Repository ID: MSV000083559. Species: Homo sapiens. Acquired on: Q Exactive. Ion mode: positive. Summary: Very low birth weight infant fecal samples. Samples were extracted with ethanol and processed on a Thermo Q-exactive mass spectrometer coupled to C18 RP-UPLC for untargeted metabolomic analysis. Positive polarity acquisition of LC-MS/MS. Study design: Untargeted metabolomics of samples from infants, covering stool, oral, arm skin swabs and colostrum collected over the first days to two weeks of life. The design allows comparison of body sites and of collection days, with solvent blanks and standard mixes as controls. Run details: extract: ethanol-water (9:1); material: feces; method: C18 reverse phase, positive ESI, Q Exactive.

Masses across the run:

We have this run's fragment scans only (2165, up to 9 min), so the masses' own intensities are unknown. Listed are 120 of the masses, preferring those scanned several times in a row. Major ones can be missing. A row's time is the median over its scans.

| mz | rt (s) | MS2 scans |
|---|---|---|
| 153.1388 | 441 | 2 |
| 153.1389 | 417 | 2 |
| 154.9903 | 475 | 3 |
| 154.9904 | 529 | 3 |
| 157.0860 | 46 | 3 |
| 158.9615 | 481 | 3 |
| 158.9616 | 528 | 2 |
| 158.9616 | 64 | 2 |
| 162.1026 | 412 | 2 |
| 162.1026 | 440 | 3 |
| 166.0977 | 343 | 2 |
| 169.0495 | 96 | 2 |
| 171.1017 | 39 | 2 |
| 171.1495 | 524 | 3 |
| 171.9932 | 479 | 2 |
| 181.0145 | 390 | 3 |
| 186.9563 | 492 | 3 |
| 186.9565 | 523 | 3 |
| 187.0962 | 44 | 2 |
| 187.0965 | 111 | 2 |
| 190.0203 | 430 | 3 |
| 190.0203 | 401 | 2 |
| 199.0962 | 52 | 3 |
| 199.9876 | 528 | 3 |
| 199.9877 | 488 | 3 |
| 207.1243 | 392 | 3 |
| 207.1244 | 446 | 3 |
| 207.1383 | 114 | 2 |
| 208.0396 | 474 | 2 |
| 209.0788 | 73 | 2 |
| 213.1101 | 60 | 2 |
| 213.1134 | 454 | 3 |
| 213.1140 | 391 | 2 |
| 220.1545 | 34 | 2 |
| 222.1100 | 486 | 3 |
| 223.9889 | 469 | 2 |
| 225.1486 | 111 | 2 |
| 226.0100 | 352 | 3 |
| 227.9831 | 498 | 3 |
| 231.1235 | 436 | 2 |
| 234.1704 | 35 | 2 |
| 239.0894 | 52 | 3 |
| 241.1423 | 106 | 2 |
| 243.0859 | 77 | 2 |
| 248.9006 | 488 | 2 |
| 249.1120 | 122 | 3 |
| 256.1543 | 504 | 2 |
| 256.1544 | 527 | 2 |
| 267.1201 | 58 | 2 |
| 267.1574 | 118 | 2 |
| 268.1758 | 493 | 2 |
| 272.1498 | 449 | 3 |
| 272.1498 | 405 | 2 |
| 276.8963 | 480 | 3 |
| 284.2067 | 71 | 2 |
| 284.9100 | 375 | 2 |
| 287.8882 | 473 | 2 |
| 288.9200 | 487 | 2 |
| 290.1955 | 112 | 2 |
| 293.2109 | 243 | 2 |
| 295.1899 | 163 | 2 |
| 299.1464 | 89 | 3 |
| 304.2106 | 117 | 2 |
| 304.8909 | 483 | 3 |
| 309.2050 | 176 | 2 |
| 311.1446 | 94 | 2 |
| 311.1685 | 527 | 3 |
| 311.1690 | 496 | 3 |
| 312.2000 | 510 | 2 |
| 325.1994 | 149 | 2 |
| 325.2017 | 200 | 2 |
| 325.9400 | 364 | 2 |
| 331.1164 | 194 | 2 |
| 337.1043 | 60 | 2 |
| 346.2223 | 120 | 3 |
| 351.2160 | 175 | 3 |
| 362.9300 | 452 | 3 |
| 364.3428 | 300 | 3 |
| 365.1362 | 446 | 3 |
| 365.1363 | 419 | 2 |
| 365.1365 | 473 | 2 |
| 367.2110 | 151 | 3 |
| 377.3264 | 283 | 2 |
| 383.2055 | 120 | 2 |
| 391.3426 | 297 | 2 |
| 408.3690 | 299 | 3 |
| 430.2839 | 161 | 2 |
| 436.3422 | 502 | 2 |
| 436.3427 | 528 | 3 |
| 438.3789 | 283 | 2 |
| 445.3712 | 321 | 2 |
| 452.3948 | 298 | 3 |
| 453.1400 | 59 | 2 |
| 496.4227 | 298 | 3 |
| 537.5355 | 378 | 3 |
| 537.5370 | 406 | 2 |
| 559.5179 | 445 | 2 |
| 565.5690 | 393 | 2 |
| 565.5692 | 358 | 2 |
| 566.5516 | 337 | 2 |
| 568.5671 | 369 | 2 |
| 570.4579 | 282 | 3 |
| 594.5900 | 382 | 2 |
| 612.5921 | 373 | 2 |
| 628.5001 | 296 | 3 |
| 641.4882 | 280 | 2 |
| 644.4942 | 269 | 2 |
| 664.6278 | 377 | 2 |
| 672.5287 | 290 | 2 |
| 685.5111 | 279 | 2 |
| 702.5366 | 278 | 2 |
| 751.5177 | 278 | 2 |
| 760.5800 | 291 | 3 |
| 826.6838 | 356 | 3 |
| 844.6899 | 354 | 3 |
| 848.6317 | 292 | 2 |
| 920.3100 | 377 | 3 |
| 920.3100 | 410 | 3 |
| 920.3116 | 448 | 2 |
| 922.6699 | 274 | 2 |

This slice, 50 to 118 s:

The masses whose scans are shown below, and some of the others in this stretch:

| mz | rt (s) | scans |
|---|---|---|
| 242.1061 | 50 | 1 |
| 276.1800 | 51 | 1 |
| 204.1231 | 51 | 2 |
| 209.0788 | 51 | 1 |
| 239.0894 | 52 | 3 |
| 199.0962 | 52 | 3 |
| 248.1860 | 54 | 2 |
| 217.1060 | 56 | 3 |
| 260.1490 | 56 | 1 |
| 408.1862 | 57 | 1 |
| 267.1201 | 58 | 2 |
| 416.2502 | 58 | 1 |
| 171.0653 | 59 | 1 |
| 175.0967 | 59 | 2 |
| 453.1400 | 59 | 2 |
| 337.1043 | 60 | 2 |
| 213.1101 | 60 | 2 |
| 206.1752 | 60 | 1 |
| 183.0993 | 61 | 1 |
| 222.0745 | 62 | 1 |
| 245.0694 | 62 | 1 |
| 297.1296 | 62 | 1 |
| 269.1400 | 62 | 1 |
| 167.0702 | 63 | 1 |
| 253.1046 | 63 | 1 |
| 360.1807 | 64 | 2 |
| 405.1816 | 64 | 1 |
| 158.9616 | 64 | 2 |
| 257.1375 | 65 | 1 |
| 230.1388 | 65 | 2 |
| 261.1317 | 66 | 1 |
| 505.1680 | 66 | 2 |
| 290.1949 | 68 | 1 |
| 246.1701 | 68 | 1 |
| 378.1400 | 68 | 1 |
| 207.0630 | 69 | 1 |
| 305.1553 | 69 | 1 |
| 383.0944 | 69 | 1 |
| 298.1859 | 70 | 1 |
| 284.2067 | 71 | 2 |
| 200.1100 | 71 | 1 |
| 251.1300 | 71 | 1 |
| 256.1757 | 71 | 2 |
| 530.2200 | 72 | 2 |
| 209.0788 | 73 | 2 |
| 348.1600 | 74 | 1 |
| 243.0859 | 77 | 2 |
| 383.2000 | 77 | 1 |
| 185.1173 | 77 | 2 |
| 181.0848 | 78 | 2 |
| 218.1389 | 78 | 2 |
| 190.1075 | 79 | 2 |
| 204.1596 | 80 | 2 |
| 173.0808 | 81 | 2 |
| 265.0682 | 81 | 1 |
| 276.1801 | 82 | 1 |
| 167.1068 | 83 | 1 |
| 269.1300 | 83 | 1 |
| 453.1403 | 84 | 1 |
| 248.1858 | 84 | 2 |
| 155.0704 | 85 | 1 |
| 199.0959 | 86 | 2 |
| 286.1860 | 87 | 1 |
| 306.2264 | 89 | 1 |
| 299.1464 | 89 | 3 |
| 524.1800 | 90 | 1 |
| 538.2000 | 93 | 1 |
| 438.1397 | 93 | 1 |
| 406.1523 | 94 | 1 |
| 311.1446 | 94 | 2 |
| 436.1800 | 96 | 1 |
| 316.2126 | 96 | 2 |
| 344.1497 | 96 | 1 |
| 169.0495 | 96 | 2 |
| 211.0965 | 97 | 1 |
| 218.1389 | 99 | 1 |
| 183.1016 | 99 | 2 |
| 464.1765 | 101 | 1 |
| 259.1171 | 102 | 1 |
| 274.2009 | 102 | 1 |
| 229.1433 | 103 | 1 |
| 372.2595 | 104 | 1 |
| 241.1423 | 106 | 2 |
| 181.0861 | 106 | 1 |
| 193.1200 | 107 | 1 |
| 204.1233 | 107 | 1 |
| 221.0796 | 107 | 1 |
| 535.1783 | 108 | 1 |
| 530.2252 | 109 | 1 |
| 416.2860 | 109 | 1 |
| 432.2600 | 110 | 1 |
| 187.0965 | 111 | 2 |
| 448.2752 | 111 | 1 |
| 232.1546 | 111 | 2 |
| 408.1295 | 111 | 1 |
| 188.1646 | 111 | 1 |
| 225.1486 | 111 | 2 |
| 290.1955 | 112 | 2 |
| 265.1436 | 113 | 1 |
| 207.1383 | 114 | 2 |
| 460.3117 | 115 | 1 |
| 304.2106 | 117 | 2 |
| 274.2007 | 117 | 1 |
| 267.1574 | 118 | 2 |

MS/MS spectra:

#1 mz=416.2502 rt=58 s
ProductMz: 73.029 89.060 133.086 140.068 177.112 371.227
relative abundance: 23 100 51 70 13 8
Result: Likely formula C17H34O10 ([M+NH4]+, ion C17H38NO10+).
Ranked candidates for C17H34O10 [M+NH4]+:
- O=COCCOCCOCCOCCOCCOCCOCCOCCO (in silico): 21%
- something else: 79%
Annotated peaks:
- 371.227 = C16H35O9+ loss of CH3NO
- 177.112 = C8H17O4+
- 133.086 = C6H13O3+
- 89.060 = C4H9O2+
- 73.029 = C3H5O2+

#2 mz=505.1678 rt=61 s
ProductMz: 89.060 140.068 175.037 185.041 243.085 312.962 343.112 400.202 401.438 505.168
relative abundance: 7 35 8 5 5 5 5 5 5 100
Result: Tentative composition C23H30NaO11+. A better scan would help confirm this.

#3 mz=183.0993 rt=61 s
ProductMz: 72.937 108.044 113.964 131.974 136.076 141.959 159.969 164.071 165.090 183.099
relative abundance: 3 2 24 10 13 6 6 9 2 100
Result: Composition C6H11N6O+; not identified further. A better scan would help confirm this.

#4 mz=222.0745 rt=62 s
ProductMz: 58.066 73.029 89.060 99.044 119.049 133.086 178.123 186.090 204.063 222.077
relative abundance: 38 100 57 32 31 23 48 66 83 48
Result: Likely formula C11H11NO4 ([M+H]+, ion C11H12NO4+).

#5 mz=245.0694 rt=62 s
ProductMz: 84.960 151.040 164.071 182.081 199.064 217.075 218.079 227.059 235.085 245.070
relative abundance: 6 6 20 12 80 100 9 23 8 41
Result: Likely metal adduct ion.

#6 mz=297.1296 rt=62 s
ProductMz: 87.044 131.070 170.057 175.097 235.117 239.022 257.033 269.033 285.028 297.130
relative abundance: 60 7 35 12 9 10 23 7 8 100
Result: Fragments with one fitting formula: 87.044 C4H7O2+.

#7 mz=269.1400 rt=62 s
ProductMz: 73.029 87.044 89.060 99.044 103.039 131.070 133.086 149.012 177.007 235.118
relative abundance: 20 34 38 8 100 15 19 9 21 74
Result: Fragments with one fitting formula: 103.039 C4H7O3+, 89.060 C4H9O2+, 87.044 C4H7O2+, 73.029 C3H5O2+.

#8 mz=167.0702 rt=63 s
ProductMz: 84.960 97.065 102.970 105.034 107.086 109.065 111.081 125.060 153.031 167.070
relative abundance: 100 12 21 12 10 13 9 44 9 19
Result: Composition C9H11O3+; not identified further. Much of the strong signal is not assigned to this ion.

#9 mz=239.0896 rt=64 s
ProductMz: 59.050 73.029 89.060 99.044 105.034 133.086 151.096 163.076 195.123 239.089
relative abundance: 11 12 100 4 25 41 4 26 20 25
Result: Tentative composition C12H15O5+. A better scan would help confirm this.
Annotated peaks:
- 239.089 = precursor
- 163.076 = C10H11O2+ loss of C2H4O3
- 105.034 = C7H5O+
- 99.044 = C5H7O2+
- 89.060 = C4H9O2+
- 73.029 = C3H5O2+
- 59.050 = C3H7O+

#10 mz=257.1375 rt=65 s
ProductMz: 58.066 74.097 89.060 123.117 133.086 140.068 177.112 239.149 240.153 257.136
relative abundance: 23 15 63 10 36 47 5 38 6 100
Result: Fragments with one fitting formula: 123.117 C9H15+, 89.060 C4H9O2+, 74.097 C4H12N+, 58.066 C3H8N+.

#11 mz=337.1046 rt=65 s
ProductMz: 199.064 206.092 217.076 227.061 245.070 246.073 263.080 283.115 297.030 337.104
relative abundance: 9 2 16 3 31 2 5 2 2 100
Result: Tentative composition C18H18NaO5+. A better scan would help confirm this.

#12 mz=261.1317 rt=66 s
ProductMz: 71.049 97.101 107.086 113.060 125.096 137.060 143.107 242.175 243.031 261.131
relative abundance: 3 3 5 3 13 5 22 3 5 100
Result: Fragments with one fitting formula: 107.086 C8H11+, 97.101 C7H13+.

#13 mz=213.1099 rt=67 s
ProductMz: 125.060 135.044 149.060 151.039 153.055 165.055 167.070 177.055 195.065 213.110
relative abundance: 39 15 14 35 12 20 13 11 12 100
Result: Tentative composition C9H18NaO4+. This spectrum alone may not be enough to confirm it.

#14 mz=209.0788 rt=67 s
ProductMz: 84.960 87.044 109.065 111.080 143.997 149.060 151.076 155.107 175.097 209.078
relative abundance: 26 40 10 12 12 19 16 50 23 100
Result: Tentative composition C9H14NaO4+.

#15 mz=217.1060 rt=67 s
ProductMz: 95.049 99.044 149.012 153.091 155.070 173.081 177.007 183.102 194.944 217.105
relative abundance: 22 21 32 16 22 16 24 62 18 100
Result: Tentative composition C9H14N4NaO+. A better scan would help confirm this.

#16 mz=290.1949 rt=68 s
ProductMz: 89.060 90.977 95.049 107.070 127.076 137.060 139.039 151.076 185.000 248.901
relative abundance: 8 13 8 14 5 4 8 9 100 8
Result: Tentative composition C14H28NO5+. A better scan would help confirm this. Much of the strong signal is not assigned to this ion.

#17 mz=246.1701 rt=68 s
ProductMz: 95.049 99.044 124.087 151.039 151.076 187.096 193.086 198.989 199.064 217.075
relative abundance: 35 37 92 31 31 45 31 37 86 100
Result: Likely formula C12H24NO4 ([M]+, ion C12H24NO4+).

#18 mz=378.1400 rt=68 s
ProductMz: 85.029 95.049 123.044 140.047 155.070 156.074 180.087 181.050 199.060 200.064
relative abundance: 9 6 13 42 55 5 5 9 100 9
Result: [M+NH4]+ of C15H20O10: Glucosyringic acid, COc1cc(C(=O)O)cc(OC)c1OC1OC(CO)C(O)C(O)C1O, or an isomer much like it.
Ranked candidates for C15H20O10 [M+NH4]+:
- Glucosyringic acid, COc1cc(C(=O)O)cc(OC)c1OC1OC(CO)C(O)C(O)C1O: 40%
- Benzoic acid + 1O, 2MeO, O-Hex, COc1cc(C(=O)OC2OC(CO)C(O)C(O)C2O)cc(OC)c1O: 12%
- something else: 48%
Annotated peaks:
- 199.060 = C9H11O5+
- 181.050 = C9H9O4+
- 180.087 = C6H14NO5+
- 155.070 = C8H11O3+
- 140.047 = C7H8O3+•
- 123.044 = C7H7O2+
- 95.049 = C6H7O+
- 85.029 = C4H5O2+

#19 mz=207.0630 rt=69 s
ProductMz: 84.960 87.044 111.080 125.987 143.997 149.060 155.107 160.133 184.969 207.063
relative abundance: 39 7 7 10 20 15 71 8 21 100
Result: Composition C9H12NaO4+; not identified further. This ion alone may not settle the call. Much of the strong signal is not assigned to this ion.

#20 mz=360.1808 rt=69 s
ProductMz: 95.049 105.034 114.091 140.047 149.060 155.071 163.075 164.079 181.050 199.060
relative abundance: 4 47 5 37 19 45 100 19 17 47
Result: Tentative composition C20H26NO5+.
Ranked candidates for C20H22O5 [M+NH4]+:
- Di(propylene glycol) dibenzoate, CC(COCC(C)OC(=O)c1ccccc1)OC(=O)c1ccccc1: 32%
- 2-(2-benzoyloxypropoxy)propyl benzoate, CC(COC(=O)c1ccccc1)OCC(C)OC(=O)c1ccccc1: 10%
- 3-(3-benzoyloxypropoxy)propyl benzoate, O=C(OCCCOCCCOC(=O)c1ccccc1)c1ccccc1: 9%
- 2-(1-benzoyloxypropan-2-yloxy)propyl benzoate, CC(COC(=O)c1ccccc1)OC(C)COC(=O)c1ccccc1: 4%
- something else: 45%
Annotated peaks:
- 199.060 = C9H11O5+
- 181.050 = C9H9O4+
- 163.075 = C10H11O2+
- 155.071 = C8H11O3+
- 149.060 = C9H9O2+
- 140.047 = C7H8O3+•
- 105.034 = C7H5O+
- 95.049 = C6H7O+

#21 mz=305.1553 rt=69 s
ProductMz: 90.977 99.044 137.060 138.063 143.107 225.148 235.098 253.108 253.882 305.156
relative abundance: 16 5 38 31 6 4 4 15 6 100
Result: Tentative composition C12H26NaO7+. This ion alone may not settle the call.

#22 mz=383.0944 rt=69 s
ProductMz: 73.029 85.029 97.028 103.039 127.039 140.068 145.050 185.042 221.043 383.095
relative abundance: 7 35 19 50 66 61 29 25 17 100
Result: Comes out with scan 18, and together they fit one molecule, C15H20O10, as [M+NH4]+ there and [M+Na]+ here. That would make the ion C15H20NaO10+.
Annotated peaks:
- 383.095 = precursor
- 221.043 = C9H10NaO5+
- 185.042 = C6H10NaO5+
- 145.050 = C6H9O4+
- 127.039 = C6H7O3+
- 103.039 = C4H7O3+
- 97.028 = C5H5O2+
- 85.029 = C4H5O2+
- 73.029 = C3H5O2+

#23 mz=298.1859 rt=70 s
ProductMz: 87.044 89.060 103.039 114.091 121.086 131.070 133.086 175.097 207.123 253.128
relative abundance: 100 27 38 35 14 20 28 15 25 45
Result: Composition C12H28NO7+; not identified further. A better scan would help confirm this.
Annotated peaks:
- 253.128 = C10H21O7+ loss of C2H7N
- 207.123 = C9H19O5+ loss of C3H9NO2
- 133.086 = C6H13O3+
- 131.070 = C6H11O3+
- 121.086 = C5H13O3+
- 103.039 = C4H7O3+
- 89.060 = C4H9O2+
- 87.044 = C4H7O2+

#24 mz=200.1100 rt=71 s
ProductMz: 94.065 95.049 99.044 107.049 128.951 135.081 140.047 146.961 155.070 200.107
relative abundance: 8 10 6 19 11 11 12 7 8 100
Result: Likely formula C13H13NO ([M+H]+, ion C13H14NO+).

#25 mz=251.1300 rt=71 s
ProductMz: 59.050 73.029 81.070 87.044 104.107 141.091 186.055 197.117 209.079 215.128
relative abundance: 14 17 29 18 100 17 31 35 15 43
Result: Fragments with one fitting formula: 87.044 C4H7O2+, 81.070 C6H9+, 73.029 C3H5O2+, 59.050 C3H7O+.

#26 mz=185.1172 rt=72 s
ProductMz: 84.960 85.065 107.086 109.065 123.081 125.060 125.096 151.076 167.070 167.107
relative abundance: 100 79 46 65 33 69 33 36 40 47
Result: Likely formula C10H16O3 ([M+H]+, ion C10H17O3+).
Annotated peaks:
- 167.107 = C10H15O2+ loss of H2O
- 151.076 = C9H11O2+
- 125.096 = C8H13O+ loss of C2H4O2
- 125.060 = C7H9O2+ loss of C3H8O
- 123.081 = C8H11O+ loss of C2H6O2
- 109.065 = C7H9O+ loss of C3H8O2
- 107.086 = C8H11+ loss of C2H6O3
- 85.065 = C5H9O+

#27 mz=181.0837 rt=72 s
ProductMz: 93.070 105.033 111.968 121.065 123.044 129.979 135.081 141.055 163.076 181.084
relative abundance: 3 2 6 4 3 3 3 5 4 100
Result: Tentative composition C8H14NaO3+. A better scan would help confirm this.

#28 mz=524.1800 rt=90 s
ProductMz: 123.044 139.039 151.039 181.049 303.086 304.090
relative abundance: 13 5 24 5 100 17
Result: Likely formula C24H26O12 ([M+NH4]+, ion C24H30NO12+).
Annotated peaks:
- 303.086 = C16H15O6+
- 181.049 = C9H9O4+
- 151.039 = C8H7O3+
- 139.039 = C7H7O3+
- 123.044 = C7H7O2+

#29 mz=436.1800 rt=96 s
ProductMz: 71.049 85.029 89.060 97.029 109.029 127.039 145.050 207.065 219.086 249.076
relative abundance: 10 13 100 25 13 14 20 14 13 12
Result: Likely formula C18H26O11 ([M+NH4]+, ion C18H30NO11+).
Annotated peaks:
- 219.086 = C9H15O6+
- 207.065 = C11H11O4+
- 145.050 = C6H9O4+
- 127.039 = C6H7O3+
- 109.029 = C6H5O2+
- 97.029 = C5H5O2+
- 89.060 = C4H9O2+
- 85.029 = C4H5O2+
- 71.049 = C4H7O+

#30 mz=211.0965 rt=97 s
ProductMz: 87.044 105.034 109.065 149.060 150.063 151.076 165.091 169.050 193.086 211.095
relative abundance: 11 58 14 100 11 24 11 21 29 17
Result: Composition C11H15O4+; not identified further. Likely class: Benzene and substituted derivatives.
Annotated peaks:
- 211.095 = precursor
- 193.086 = C11H13O3+ loss of H2O
- 169.050 = C8H9O4+ loss of C3H6
- 165.091 = C10H13O2+ loss of CH2O2
- 151.076 = C9H11O2+ loss of C2H4O2
- 149.060 = C9H9O2+ loss of C2H6O2
- 109.065 = C7H9O+
- 105.034 = C7H5O+
- 87.044 = C4H7O2+

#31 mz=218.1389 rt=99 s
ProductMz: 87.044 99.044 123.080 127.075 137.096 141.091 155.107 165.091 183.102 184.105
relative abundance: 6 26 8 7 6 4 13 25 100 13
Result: Likely formula C10H16O4 ([M+NH4]+, ion C10H20NO4+).
Ranked candidates for C10H16O4 [M+NH4]+:
- 6,9-dioxo-decanoic acid, CC(=O)CCC(=O)CCCCC(=O)O: 18%
- something else: 82%
Annotated peaks:
- 183.102 = C10H15O3+ loss of H2O + NH3
- 165.091 = C10H13O2+ loss of 2 H2O + NH3
- 155.107 = C9H15O2+ loss of CH5NO2
- 141.091 = C8H13O2+ loss of C2H7NO2
- 137.096 = C9H13O+
- 127.075 = C7H11O2+ loss of C3H9NO2
- 123.080 = C8H11O+
- 99.044 = C5H7O2+
- 87.044 = C4H7O2+

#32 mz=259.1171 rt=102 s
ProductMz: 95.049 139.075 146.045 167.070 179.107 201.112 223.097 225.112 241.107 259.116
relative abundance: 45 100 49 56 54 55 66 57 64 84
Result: Tentative composition C12H19O6+.
Annotated peaks:
- 259.116 = precursor
- 241.107 = C12H17O5+ loss of H2O
- 223.097 = C12H15O4+ loss of 2 H2O
- 201.112 = C10H17O4+ loss of C2H2O2
- 179.107 = C11H15O2+ loss of CH4O4
- 167.070 = C9H11O3+ loss of C3H8O3
- 139.075 = C8H11O2+
- 95.049 = C6H7O+

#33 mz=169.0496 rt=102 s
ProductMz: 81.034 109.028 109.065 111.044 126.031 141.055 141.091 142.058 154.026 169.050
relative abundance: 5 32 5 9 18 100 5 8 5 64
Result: Composition C8H9O4+; not identified further.
Annotated peaks:
- 169.050 = precursor
- 141.055 = C7H9O3+ loss of CO
- 126.031 = C6H6O3+•
- 111.044 = C6H7O2+ loss of C2H2O2
- 109.028 = C6H5O2+ loss of C2H4O2
- 81.034 = C5H5O+ loss of C3H4O3

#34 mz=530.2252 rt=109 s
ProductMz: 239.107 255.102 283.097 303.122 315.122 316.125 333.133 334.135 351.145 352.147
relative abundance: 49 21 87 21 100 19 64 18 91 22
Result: Tentative composition C24H36NO12+.
Annotated peaks:
- 351.145 = C18H23O7+
- 333.133 = C18H21O6+
- 303.122 = C17H19O5+
- 283.097 = C17H15O4+
- 255.102 = C16H15O3+
- 239.107 = C16H15O2+

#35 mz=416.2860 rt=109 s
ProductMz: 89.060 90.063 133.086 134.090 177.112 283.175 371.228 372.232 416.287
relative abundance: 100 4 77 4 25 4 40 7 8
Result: Likely formula C18H38O9 ([M+NH4]+, ion C18H42NO9+).
Ranked candidates for C18H38O9 [M+NH4]+:
- 3,6,9,12,15,18,21,24-octaoxahexacosan-1-ol, CCOCCOCCOCCOCCOCCOCCOCCOCCO: 41%
- something else: 59%
Annotated peaks:
- 416.287 = precursor
- 371.228 = C16H35O9+ loss of C2H7N
- 283.175 = C12H27O7+
- 177.112 = C8H17O4+
- 133.086 = C6H13O3+
- 89.060 = C4H9O2+

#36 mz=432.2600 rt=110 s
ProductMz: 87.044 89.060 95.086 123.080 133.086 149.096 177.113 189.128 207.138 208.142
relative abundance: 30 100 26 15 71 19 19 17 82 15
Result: Tentative composition C21H38NO8+. A better scan would help confirm this.
Annotated peaks:
- 207.138 = C13H19O2+
- 189.128 = C13H17O+
- 177.113 = C8H17O4+
- 149.096 = C10H13O+
- 133.086 = C6H13O3+
- 123.080 = C8H11O+
- 95.086 = C7H11+
- 89.060 = C4H9O2+
- 87.044 = C4H7O2+

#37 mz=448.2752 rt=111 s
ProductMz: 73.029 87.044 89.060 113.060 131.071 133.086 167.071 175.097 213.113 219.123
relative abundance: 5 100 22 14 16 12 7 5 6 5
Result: Tentative composition C18H42NO11+.
Annotated peaks:
- 219.123 = C10H19O5+
- 213.113 = C11H17O4+
- 175.097 = C8H15O4+
- 167.071 = C9H11O3+
- 133.086 = C6H13O3+
- 131.071 = C6H11O3+
- 113.060 = C6H9O2+
- 89.060 = C4H9O2+
- 87.044 = C4H7O2+
- 73.029 = C3H5O2+

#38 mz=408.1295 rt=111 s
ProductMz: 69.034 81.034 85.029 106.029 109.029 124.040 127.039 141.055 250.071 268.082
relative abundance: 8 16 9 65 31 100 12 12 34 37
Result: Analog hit: Poliothrysoside | O=C(OCC1OC(Oc2ccc(O)cc2CO)C(O)C(O)C1O)c1ccccc1 | [M+H]+ | delta +0.9952 | +N -CH. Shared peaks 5, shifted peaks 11. That gives C19H21NO9 ([M+H]+). The link is tentative.
Annotated peaks:
- 268.082 = C12H14NO6+
- 250.071 = C12H12NO5+
- 141.055 = C7H9O3+
- 127.039 = C6H7O3+
- 124.040 = C6H6NO2+
- 109.029 = C6H5O2+
- 106.029 = C6H4NO+
- 85.029 = C4H5O2+
- 81.034 = C5H5O+

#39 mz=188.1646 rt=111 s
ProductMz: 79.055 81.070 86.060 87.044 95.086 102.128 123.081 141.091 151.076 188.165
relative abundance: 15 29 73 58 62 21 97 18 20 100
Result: Composition C10H22NO2+; not identified further.
Annotated peaks:
- 188.165 = precursor
- 102.128 = C6H16N+ loss of C4H6O2
- 95.086 = C7H11+
- 87.044 = C4H7O2+
- 86.060 = C4H8NO+
- 81.070 = C6H9+
- 79.055 = C6H7+

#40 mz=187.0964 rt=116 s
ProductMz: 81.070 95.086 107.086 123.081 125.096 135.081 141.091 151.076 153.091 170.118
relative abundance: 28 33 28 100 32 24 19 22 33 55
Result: Likely formula C9H14O4 ([M+H]+, ion C9H15O4+).
Annotated peaks:
- 151.076 = C9H11O2+ loss of 2 H2O
- 141.091 = C8H13O2+ loss of CH2O2
- 125.096 = C8H13O+ loss of CH2O3
- 123.081 = C8H11O+ loss of CH2O2 + H2O
- 107.086 = C8H11+ loss of CH4O4
- 95.086 = C7H11+ loss of C2H4O4
- 81.070 = C6H9+

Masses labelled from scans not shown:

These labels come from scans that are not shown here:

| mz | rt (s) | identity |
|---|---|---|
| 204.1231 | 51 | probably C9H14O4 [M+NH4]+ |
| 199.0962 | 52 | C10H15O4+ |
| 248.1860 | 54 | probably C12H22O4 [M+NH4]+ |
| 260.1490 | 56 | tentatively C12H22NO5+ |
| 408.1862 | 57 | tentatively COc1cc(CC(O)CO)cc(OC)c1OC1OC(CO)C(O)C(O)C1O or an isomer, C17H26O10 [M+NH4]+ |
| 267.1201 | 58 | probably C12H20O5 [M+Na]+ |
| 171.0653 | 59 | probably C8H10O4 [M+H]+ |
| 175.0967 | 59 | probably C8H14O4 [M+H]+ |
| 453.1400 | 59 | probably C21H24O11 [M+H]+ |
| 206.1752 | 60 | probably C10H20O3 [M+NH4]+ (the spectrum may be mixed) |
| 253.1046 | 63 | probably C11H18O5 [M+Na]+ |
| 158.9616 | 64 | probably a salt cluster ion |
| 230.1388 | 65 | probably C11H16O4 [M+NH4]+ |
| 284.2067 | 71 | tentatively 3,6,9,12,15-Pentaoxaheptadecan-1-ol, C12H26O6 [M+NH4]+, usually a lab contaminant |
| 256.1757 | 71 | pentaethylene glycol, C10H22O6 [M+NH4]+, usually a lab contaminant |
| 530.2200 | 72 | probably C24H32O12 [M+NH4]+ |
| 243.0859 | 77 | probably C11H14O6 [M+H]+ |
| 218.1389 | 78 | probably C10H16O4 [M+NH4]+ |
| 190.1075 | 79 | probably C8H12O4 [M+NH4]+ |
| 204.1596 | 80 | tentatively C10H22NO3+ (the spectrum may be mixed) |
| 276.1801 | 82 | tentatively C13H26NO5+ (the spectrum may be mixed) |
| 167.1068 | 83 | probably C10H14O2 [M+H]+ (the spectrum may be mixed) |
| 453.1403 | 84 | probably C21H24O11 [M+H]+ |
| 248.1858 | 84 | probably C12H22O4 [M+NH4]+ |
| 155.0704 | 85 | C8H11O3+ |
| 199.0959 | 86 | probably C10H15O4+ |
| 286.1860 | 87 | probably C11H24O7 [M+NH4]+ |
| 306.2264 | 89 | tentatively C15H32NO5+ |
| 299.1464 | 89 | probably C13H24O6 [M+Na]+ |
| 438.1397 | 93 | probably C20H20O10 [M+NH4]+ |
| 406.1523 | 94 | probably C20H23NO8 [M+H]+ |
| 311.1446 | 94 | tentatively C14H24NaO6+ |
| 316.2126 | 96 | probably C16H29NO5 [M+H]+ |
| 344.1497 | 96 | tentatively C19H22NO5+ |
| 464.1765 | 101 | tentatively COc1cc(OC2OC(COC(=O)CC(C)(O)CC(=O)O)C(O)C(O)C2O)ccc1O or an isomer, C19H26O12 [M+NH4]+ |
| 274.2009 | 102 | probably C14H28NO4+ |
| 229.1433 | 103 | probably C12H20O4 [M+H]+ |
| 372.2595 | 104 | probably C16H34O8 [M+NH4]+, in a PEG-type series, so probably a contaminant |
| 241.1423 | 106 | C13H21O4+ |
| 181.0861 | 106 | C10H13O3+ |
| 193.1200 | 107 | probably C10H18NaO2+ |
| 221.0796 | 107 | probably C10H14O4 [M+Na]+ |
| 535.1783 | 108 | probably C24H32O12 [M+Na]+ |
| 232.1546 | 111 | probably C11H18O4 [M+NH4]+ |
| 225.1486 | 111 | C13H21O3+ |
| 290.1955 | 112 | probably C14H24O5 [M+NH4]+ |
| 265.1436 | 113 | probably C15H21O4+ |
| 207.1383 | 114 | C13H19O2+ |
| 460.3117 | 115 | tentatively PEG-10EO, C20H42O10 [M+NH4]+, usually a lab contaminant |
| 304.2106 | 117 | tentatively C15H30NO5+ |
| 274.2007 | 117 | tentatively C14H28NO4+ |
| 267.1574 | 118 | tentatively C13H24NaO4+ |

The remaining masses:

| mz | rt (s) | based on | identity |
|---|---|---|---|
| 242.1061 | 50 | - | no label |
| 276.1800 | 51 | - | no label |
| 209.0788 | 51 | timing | probably [M+Na]+ of the molecule that gives 204.1231 (C9H14O4) |
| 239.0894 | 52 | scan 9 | tentatively C12H15O5+ |
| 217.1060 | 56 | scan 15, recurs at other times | tentatively C9H14N4NaO+ (perhaps background, or a peak's tail) |
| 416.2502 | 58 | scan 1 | probably C17H34O10 [M+NH4]+ |
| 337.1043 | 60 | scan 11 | tentatively C18H18NaO5+ |
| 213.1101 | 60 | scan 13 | tentatively C9H18NaO4+ |
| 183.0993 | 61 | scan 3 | probably C6H11N6O+ |
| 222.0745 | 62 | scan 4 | probably C11H11NO4 [M+H]+ |
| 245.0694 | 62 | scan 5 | probably a metal adduct ion |
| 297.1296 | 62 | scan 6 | no label |
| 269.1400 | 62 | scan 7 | no label |
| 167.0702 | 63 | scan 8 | probably C9H11O3+ (the spectrum may be mixed) |
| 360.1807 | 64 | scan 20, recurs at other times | tentatively C20H26NO5+ (perhaps background, or a peak's tail) |
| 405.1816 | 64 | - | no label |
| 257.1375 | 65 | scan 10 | no label |
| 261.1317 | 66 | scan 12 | no label |
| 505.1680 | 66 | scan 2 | tentatively C23H30NaO11+ |
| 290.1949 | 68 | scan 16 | tentatively C14H28NO5+ (the spectrum may be mixed) |
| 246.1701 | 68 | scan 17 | probably C12H24NO4 [M]+ |
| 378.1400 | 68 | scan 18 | Glucosyringic acid or an isomer, C15H20O10 [M+NH4]+ |
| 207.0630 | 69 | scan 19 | probably C9H12NaO4+ (the spectrum may be mixed) |
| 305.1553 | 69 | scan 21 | tentatively C12H26NaO7+ |
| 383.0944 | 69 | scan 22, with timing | probably [M+Na]+ of the molecule that gives 378.1400 (Glucosyringic acid or an isomer) |
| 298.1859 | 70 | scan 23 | probably C12H28NO7+ |
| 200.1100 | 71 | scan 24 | probably C13H13NO [M+H]+ |
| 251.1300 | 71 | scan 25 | no label |
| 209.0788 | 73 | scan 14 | tentatively C9H14NaO4+ |
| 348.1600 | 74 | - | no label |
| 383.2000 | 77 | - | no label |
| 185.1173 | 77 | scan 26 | probably C10H16O3 [M+H]+ |
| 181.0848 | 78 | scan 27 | tentatively C8H14NaO3+ |
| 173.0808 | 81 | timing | probably [M+H]+ of the molecule that gives 190.1075 (C8H12O4) |
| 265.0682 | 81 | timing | probably [M+Na]+ of the molecule that gives 243.0859 (C11H14O6) |
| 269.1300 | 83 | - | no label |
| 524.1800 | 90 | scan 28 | probably C24H26O12 [M+NH4]+ |
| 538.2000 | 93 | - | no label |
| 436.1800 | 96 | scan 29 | probably C18H26O11 [M+NH4]+ |
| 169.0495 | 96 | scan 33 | C8H9O4+ |
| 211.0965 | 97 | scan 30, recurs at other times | C11H15O4+ (perhaps background, or a peak's tail) |
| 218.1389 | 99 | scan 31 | probably C10H16O4 [M+NH4]+ |
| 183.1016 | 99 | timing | probably [M+H-H2O]+ of the molecule that gives 218.1389 (C10H16O4) |
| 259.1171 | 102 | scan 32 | tentatively C12H19O6+ |
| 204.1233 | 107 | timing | probably [M+NH4]+ of the molecule that gives 187.0965 (C9H14O4) |
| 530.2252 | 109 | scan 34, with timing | probably [M+NH4]+ of the molecule that gives 535.1783 (C24H32O12) |
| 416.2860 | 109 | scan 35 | probably C18H38O9 [M+NH4]+, in a PEG-type series, so probably a contaminant |
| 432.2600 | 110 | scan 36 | tentatively C21H38NO8+ |
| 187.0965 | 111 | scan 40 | probably C9H14O4 [M+H]+ |
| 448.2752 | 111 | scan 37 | tentatively C18H42NO11+, in a PEG-type series, so probably a contaminant |
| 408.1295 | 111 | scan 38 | probably C19H21NO9 [M+H]+ |
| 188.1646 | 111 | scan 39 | C10H22NO2+ |

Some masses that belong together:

- At 51 s, 2 masses probably come from one molecule, C9H14O4: 204.1231 [M+NH4]+ and 209.0788 [M+Na]+.
- At 68 s, 2 masses probably come from one molecule, Glucosyringic acid or an isomer (C15H20O10): 378.1400 [M+NH4]+ and 383.0944 [M+Na]+.
- At 77 s, 2 masses probably come from one molecule, C11H14O6: 243.0859 [M+H]+ and 265.0682 [M+Na]+.
- At 79 s, 2 masses probably come from one molecule, C8H12O4: 190.1075 [M+NH4]+ and 173.0808 [M+H]+.
- At 99 s, 2 masses probably come from one molecule, C10H16O4: 218.1389 [M+NH4]+ and 183.1016 [M+H-H2O]+.
- At 108 s, 2 masses probably come from one molecule, C24H32O12: 535.1783 [M+Na]+ and 530.2252 [M+NH4]+.
- At 111 s, 2 masses probably come from one molecule, C9H14O4: 187.0965 [M+H]+ and 204.1233 [M+NH4]+.